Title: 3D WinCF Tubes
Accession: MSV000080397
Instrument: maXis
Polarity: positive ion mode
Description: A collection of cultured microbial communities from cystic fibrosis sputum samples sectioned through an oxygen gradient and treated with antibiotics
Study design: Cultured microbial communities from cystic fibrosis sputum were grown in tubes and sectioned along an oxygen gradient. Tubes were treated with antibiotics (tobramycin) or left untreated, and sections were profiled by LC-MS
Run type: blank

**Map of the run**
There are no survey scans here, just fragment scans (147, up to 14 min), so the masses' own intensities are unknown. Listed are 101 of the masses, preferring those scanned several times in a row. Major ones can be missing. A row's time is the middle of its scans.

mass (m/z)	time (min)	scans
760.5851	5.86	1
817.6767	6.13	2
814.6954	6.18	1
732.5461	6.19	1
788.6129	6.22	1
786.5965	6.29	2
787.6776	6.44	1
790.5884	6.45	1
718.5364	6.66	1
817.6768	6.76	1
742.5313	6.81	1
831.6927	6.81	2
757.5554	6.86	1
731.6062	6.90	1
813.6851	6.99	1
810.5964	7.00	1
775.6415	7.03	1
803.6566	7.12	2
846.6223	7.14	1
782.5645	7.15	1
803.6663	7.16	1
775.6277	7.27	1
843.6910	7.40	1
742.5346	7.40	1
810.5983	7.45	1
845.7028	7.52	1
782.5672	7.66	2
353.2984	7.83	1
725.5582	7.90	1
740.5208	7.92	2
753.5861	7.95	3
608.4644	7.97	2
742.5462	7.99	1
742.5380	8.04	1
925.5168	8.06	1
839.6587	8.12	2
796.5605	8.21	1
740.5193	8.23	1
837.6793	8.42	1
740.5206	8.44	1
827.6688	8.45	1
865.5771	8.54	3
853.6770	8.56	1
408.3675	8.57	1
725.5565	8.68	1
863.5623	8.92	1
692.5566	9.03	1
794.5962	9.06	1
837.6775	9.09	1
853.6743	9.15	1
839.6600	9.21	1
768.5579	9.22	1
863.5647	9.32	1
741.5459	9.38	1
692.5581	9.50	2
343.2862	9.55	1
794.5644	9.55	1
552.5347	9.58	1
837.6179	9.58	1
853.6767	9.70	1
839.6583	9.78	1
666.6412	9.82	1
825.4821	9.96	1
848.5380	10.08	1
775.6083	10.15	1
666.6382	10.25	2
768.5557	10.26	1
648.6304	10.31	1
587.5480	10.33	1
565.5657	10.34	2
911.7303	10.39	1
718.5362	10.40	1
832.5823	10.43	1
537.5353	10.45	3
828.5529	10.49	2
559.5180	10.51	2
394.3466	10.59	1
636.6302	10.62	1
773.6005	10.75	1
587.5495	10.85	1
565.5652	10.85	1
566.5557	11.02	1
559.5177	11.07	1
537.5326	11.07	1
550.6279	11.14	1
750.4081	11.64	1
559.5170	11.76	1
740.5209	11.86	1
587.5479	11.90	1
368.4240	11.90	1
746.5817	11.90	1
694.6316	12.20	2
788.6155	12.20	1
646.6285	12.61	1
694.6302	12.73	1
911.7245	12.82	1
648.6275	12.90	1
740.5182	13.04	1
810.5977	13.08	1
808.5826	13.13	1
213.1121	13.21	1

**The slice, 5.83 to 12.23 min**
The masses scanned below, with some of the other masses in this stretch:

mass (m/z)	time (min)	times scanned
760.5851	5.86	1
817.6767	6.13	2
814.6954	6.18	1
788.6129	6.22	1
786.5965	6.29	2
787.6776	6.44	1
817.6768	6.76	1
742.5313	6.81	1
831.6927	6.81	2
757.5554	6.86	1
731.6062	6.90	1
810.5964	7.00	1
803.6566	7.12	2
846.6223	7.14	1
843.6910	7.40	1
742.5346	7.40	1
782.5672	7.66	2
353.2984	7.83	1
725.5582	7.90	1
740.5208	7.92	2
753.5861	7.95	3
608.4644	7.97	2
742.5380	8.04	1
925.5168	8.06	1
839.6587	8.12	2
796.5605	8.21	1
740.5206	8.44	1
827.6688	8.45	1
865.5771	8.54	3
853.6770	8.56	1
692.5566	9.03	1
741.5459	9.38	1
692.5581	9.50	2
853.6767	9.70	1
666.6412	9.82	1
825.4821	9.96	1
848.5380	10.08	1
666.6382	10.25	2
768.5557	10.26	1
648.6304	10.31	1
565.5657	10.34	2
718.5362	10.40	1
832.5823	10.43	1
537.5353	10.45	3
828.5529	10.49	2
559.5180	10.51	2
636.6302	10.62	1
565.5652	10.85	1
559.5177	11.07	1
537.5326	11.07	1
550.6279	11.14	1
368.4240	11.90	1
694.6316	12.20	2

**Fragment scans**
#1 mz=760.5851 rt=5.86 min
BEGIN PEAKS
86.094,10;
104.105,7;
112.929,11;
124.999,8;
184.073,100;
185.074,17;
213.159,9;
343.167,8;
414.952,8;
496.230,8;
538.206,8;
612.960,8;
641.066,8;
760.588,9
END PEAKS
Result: Level 3: PC 34:1 | C42H82NO8P | [M+H]+.
Peak assignments:
  124.999 = C2H6O4P+
  760.588 = C42H83NO8P+ (precursor)

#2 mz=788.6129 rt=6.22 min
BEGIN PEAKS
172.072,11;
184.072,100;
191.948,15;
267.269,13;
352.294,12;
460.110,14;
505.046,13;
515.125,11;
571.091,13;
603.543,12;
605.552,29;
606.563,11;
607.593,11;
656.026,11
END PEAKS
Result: phosphatidylcholine; PC 36:1; C44H86NO8P; [M+H]+. Sum composition; the individual chains are not resolved.
Peak assignments:
  172.072 = C4H15NO4P+
  267.269 = C18H35O+
  352.294 = C18H43NO3P+
  605.552 = C39H73O4+
  606.563 = C42H72NO+

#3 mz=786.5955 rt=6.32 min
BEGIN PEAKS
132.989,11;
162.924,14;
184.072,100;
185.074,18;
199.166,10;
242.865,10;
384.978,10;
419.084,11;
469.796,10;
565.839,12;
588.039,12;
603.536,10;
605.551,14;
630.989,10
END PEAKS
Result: Level 3: PC 36:2 | C44H84NO8P | [M+H]+.
Peak assignments:
  603.536 = C39H71O4+
  605.551 = C39H73O4+

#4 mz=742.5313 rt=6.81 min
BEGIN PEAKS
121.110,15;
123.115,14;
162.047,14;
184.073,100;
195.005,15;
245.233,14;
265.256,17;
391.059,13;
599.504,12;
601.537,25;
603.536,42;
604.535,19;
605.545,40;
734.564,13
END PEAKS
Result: Candidate ion formulas, none certain: C41H77NO8P+ 0.10. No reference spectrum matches.

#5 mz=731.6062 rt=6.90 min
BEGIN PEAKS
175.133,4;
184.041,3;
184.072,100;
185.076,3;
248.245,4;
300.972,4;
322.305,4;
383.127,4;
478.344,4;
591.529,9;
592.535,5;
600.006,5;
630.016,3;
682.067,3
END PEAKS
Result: Lipid: SM 36:1;O2 (C41H83N2O6P, [M+H]+).
Peak assignments:
  175.133 = C9H19O3+

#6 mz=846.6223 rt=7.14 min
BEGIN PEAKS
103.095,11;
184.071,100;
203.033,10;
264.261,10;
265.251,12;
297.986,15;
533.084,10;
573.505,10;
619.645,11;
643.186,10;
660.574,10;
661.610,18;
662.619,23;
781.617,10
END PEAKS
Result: Likely formula C46H88NO10P ([M+H]+, ion C46H89NO10P+). Confidence 0.74.
Peak assignments:
  203.033 = C11H7O4+
  265.251 = C18H33O+
  573.505 = C34H69O6+
  661.610 = C43H81O4+
  662.619 = C39H85NO4P+

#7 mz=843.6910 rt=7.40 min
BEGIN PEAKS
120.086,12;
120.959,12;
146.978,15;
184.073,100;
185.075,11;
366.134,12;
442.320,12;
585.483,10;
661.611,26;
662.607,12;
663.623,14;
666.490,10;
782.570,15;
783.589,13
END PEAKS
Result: A weak lead: PC O-40:3, C48H92NO7P, [M+NH4]+. A better scan would help confirm this. Confidence 0.64.
Peak assignments:
  662.607 = C42H80NO4+

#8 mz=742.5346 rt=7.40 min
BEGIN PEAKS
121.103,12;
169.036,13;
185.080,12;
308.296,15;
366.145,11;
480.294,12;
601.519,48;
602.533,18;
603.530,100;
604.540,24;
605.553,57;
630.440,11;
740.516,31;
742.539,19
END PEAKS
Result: Tentative composition C41H77NO8P+. Confidence 0.74.
Peak assignments:
  185.080 = C9H13O4+
  308.296 = C20H38NO+
  601.519 = C39H69O4+
  603.530 = C39H71O4+
  605.553 = C39H73O4+
  742.539 = C41H77NO8P+ (precursor)

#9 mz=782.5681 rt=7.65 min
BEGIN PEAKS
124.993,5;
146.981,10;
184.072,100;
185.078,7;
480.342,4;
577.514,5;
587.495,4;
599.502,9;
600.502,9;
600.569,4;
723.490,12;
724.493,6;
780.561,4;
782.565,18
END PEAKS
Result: Ion formula C42H82NNaO8P+; adduct and structure open. Confidence 0.97.
Peak assignments:
  146.981 = C2H5NaO4P+
  723.490 = C39H73NaO8P+ loss of C3H9N

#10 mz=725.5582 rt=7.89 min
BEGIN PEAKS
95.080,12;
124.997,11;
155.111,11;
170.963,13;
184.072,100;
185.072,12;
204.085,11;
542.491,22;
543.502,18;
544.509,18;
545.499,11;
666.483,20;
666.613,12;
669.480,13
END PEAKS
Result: Likely formula C41H77N2O6P ([M+H]+, ion C41H78N2O6P+). Confidence 0.74.
Peak assignments:
  124.997 = C4HN2O3+
  542.491 = C36H64NO2+
  544.509 = C36H66NO2+
  666.483 = C38H69NO6P+ loss of C3H9N

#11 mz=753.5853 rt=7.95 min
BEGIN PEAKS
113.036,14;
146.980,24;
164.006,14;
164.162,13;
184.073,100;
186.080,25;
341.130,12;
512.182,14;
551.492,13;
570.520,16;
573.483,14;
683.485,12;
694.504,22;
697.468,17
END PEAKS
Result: Tentative composition C43H82N2O6P+. A better scan would help confirm this. Confidence 0.72.
Peak assignments:
  113.036 = C2H10O3P+
  570.520 = C38H68NO2+

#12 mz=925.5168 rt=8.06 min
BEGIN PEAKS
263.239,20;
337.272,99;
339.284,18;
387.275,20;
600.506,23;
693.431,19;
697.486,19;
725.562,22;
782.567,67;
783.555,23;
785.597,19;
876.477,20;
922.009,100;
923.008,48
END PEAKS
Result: Tentative composition C45H83O15P2+.

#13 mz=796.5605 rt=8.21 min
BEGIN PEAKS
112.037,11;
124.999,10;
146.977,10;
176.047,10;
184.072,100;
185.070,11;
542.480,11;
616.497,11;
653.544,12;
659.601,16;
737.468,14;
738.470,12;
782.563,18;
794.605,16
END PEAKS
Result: Losses from the precursor: C6H12O6 to 616.497. Formula: undetermined. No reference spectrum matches.

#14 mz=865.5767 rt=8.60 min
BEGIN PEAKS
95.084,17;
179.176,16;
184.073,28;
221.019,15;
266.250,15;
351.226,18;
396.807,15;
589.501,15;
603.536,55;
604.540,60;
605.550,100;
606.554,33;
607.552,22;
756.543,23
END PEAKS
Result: A weak lead: PI 36:1, C45H85O13P, [M+H]+. Confidence 0.57.
Peak assignments:
  95.084 = C7H11+
  221.019 = C7H10O6P+
  351.226 = C17H36O5P+
  589.501 = C34H69O7+
  603.536 = C39H71O4+
  605.550 = C39H73O4+

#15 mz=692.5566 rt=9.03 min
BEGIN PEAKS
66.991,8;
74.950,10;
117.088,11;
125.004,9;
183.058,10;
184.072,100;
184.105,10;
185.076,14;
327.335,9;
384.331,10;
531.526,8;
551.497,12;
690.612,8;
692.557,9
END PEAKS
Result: [M+H]+ of PC O-30:0, C38H78NO7P (rule-based lipid annotation).

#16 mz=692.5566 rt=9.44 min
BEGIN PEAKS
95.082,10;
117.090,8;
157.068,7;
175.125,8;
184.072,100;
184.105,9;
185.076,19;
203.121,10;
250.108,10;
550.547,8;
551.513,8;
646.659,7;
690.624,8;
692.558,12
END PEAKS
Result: [M+H]+ of PC O-30:0, C38H78NO7P (rule-based lipid annotation).
Peak assignments:
  117.090 = C6H13O2+
  692.558 = C38H79NO7P+ (precursor)

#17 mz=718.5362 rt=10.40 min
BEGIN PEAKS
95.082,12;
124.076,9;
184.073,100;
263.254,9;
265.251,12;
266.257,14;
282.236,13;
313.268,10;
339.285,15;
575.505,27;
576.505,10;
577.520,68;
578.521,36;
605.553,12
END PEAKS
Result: Ion formula C39H77NO8P+; adduct and structure open. Confidence 0.98. Class: Glycerophospholipids.
Peak assignments:
  124.076 = C7H10NO+
  265.251 = C18H33O+
  575.505 = C37H67O4+
  577.520 = C37H69O4+
  578.521 = C33H73NO4P+

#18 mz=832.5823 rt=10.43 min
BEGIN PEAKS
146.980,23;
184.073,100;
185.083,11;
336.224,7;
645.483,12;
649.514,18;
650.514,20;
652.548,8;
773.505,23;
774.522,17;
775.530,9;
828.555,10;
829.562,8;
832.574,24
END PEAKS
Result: Probably PC 40:7, C48H82NO8P, as [M+H]+. Confidence 0.80.
Peak assignments:
  645.483 = C36H70O7P+
  773.505 = C45H74O8P+ loss of C3H9N
  775.530 = C45H76O8P+ loss of C3H7N
  832.574 = C48H83NO8P+ (precursor)

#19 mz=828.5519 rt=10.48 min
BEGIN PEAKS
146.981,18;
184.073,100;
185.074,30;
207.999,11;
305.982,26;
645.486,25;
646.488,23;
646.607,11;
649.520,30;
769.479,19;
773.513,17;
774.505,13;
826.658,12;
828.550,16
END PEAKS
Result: Tentative composition C48H79NO8P+. Confidence 0.74.
Peak assignments:
  207.999 = C5H7NO6P+
  646.488 = C39H69NO4P+
  649.520 = C43H69O4+
  769.479 = C45H70O8P+ loss of C3H9N
  773.513 = C45H74O8P+ loss of C3H5N
  774.505 = C44H73NO8P+ loss of C4H6
  828.550 = C48H79NO8P+ (precursor)

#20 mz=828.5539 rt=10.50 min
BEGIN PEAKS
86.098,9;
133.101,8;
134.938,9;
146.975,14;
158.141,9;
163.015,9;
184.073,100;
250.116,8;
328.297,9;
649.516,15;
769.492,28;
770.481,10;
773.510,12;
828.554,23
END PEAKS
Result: PC 40:9, C48H78NO8P, [M+H]+; phosphatidylcholine by its class-specific fragments.
Peak assignments:
  133.101 = C10H13+
  163.015 = C5H8O4P+
  328.297 = C23H38N+
  773.510 = C45H74O8P+ loss of C3H5N
  828.554 = C48H79NO8P+ (precursor)

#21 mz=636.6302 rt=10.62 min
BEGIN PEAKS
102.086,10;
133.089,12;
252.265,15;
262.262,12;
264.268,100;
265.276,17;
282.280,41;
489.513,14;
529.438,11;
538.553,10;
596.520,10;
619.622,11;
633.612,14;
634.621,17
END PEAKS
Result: The fragments point to ceramide: Cer 18:1;O2/23:0, C41H81NO3, [M+H]+.
Peak assignments:
  264.268 = C18H34N+
  282.280 = C18H36NO+
  538.553 = C35H72NO2+ loss of C6H10O

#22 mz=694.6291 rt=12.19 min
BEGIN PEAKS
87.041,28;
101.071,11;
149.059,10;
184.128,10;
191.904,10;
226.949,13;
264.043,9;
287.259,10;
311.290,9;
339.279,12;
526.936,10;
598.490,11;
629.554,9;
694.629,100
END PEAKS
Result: Fragments with one fitting formula: 101.071 C4H9N2O+. Formula: undetermined. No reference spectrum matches.

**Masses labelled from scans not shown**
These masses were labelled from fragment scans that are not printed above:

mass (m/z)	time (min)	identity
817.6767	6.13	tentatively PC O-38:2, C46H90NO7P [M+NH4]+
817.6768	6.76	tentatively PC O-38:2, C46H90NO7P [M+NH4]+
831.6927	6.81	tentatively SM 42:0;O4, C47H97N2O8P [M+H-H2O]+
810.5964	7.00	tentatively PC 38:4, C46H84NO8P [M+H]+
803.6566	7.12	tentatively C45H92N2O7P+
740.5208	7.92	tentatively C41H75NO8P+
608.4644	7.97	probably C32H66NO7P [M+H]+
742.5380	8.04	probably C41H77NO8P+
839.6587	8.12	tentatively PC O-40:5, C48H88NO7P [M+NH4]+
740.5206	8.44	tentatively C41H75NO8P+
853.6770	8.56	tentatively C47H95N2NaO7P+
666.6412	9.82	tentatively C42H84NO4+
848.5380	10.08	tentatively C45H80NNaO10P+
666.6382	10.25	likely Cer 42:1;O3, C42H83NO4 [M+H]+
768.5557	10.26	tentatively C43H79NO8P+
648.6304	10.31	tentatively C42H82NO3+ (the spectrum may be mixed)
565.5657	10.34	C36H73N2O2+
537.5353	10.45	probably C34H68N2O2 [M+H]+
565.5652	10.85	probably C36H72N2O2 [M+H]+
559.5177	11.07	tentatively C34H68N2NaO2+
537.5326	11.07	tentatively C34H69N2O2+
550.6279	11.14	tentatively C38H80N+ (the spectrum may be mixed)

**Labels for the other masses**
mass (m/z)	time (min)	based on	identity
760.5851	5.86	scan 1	PC 34:1, C42H82NO8P [M+H]+
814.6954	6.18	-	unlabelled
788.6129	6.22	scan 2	PC 36:1, C44H86NO8P [M+H]+
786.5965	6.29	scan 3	PC 36:2, C44H84NO8P [M+H]+
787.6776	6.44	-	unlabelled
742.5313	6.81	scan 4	unlabelled
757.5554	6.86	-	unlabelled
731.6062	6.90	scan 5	SM 36:1;O2, C41H83N2O6P [M+H]+
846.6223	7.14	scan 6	probably C46H88NO10P [M+H]+
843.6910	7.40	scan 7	tentatively PC O-40:3, C48H92NO7P [M+NH4]+
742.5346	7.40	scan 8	tentatively C41H77NO8P+
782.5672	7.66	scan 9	C42H82NNaO8P+
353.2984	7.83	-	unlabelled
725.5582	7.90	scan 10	probably C41H77N2O6P [M+H]+
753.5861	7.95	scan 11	tentatively C43H82N2O6P+
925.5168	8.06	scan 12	tentatively C45H83O15P2+
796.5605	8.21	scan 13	unlabelled
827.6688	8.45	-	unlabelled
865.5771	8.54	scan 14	tentatively PI 36:1, C45H85O13P [M+H]+
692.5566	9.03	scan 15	PC O-30:0, C38H78NO7P [M+H]+
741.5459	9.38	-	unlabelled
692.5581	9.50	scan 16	PC O-30:0, C38H78NO7P [M+H]+
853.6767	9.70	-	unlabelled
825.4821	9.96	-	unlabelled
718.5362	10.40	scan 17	C39H77NO8P+
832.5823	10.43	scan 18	likely PC 40:7, C48H82NO8P [M+H]+
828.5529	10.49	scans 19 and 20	PC 40:9, C48H78NO8P [M+H]+
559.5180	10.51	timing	probably [M+Na]+ of the molecule that gives 537.5353 (C34H68N2O2)
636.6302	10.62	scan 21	Cer 18:1;O2/23:0, C41H81NO3 [M+H]+
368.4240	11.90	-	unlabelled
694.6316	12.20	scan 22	unlabelled

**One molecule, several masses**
- At 10.45 min, 2 masses probably come from one molecule, C34H68N2O2: 537.5353 [M+H]+ and 559.5180 [M+Na]+.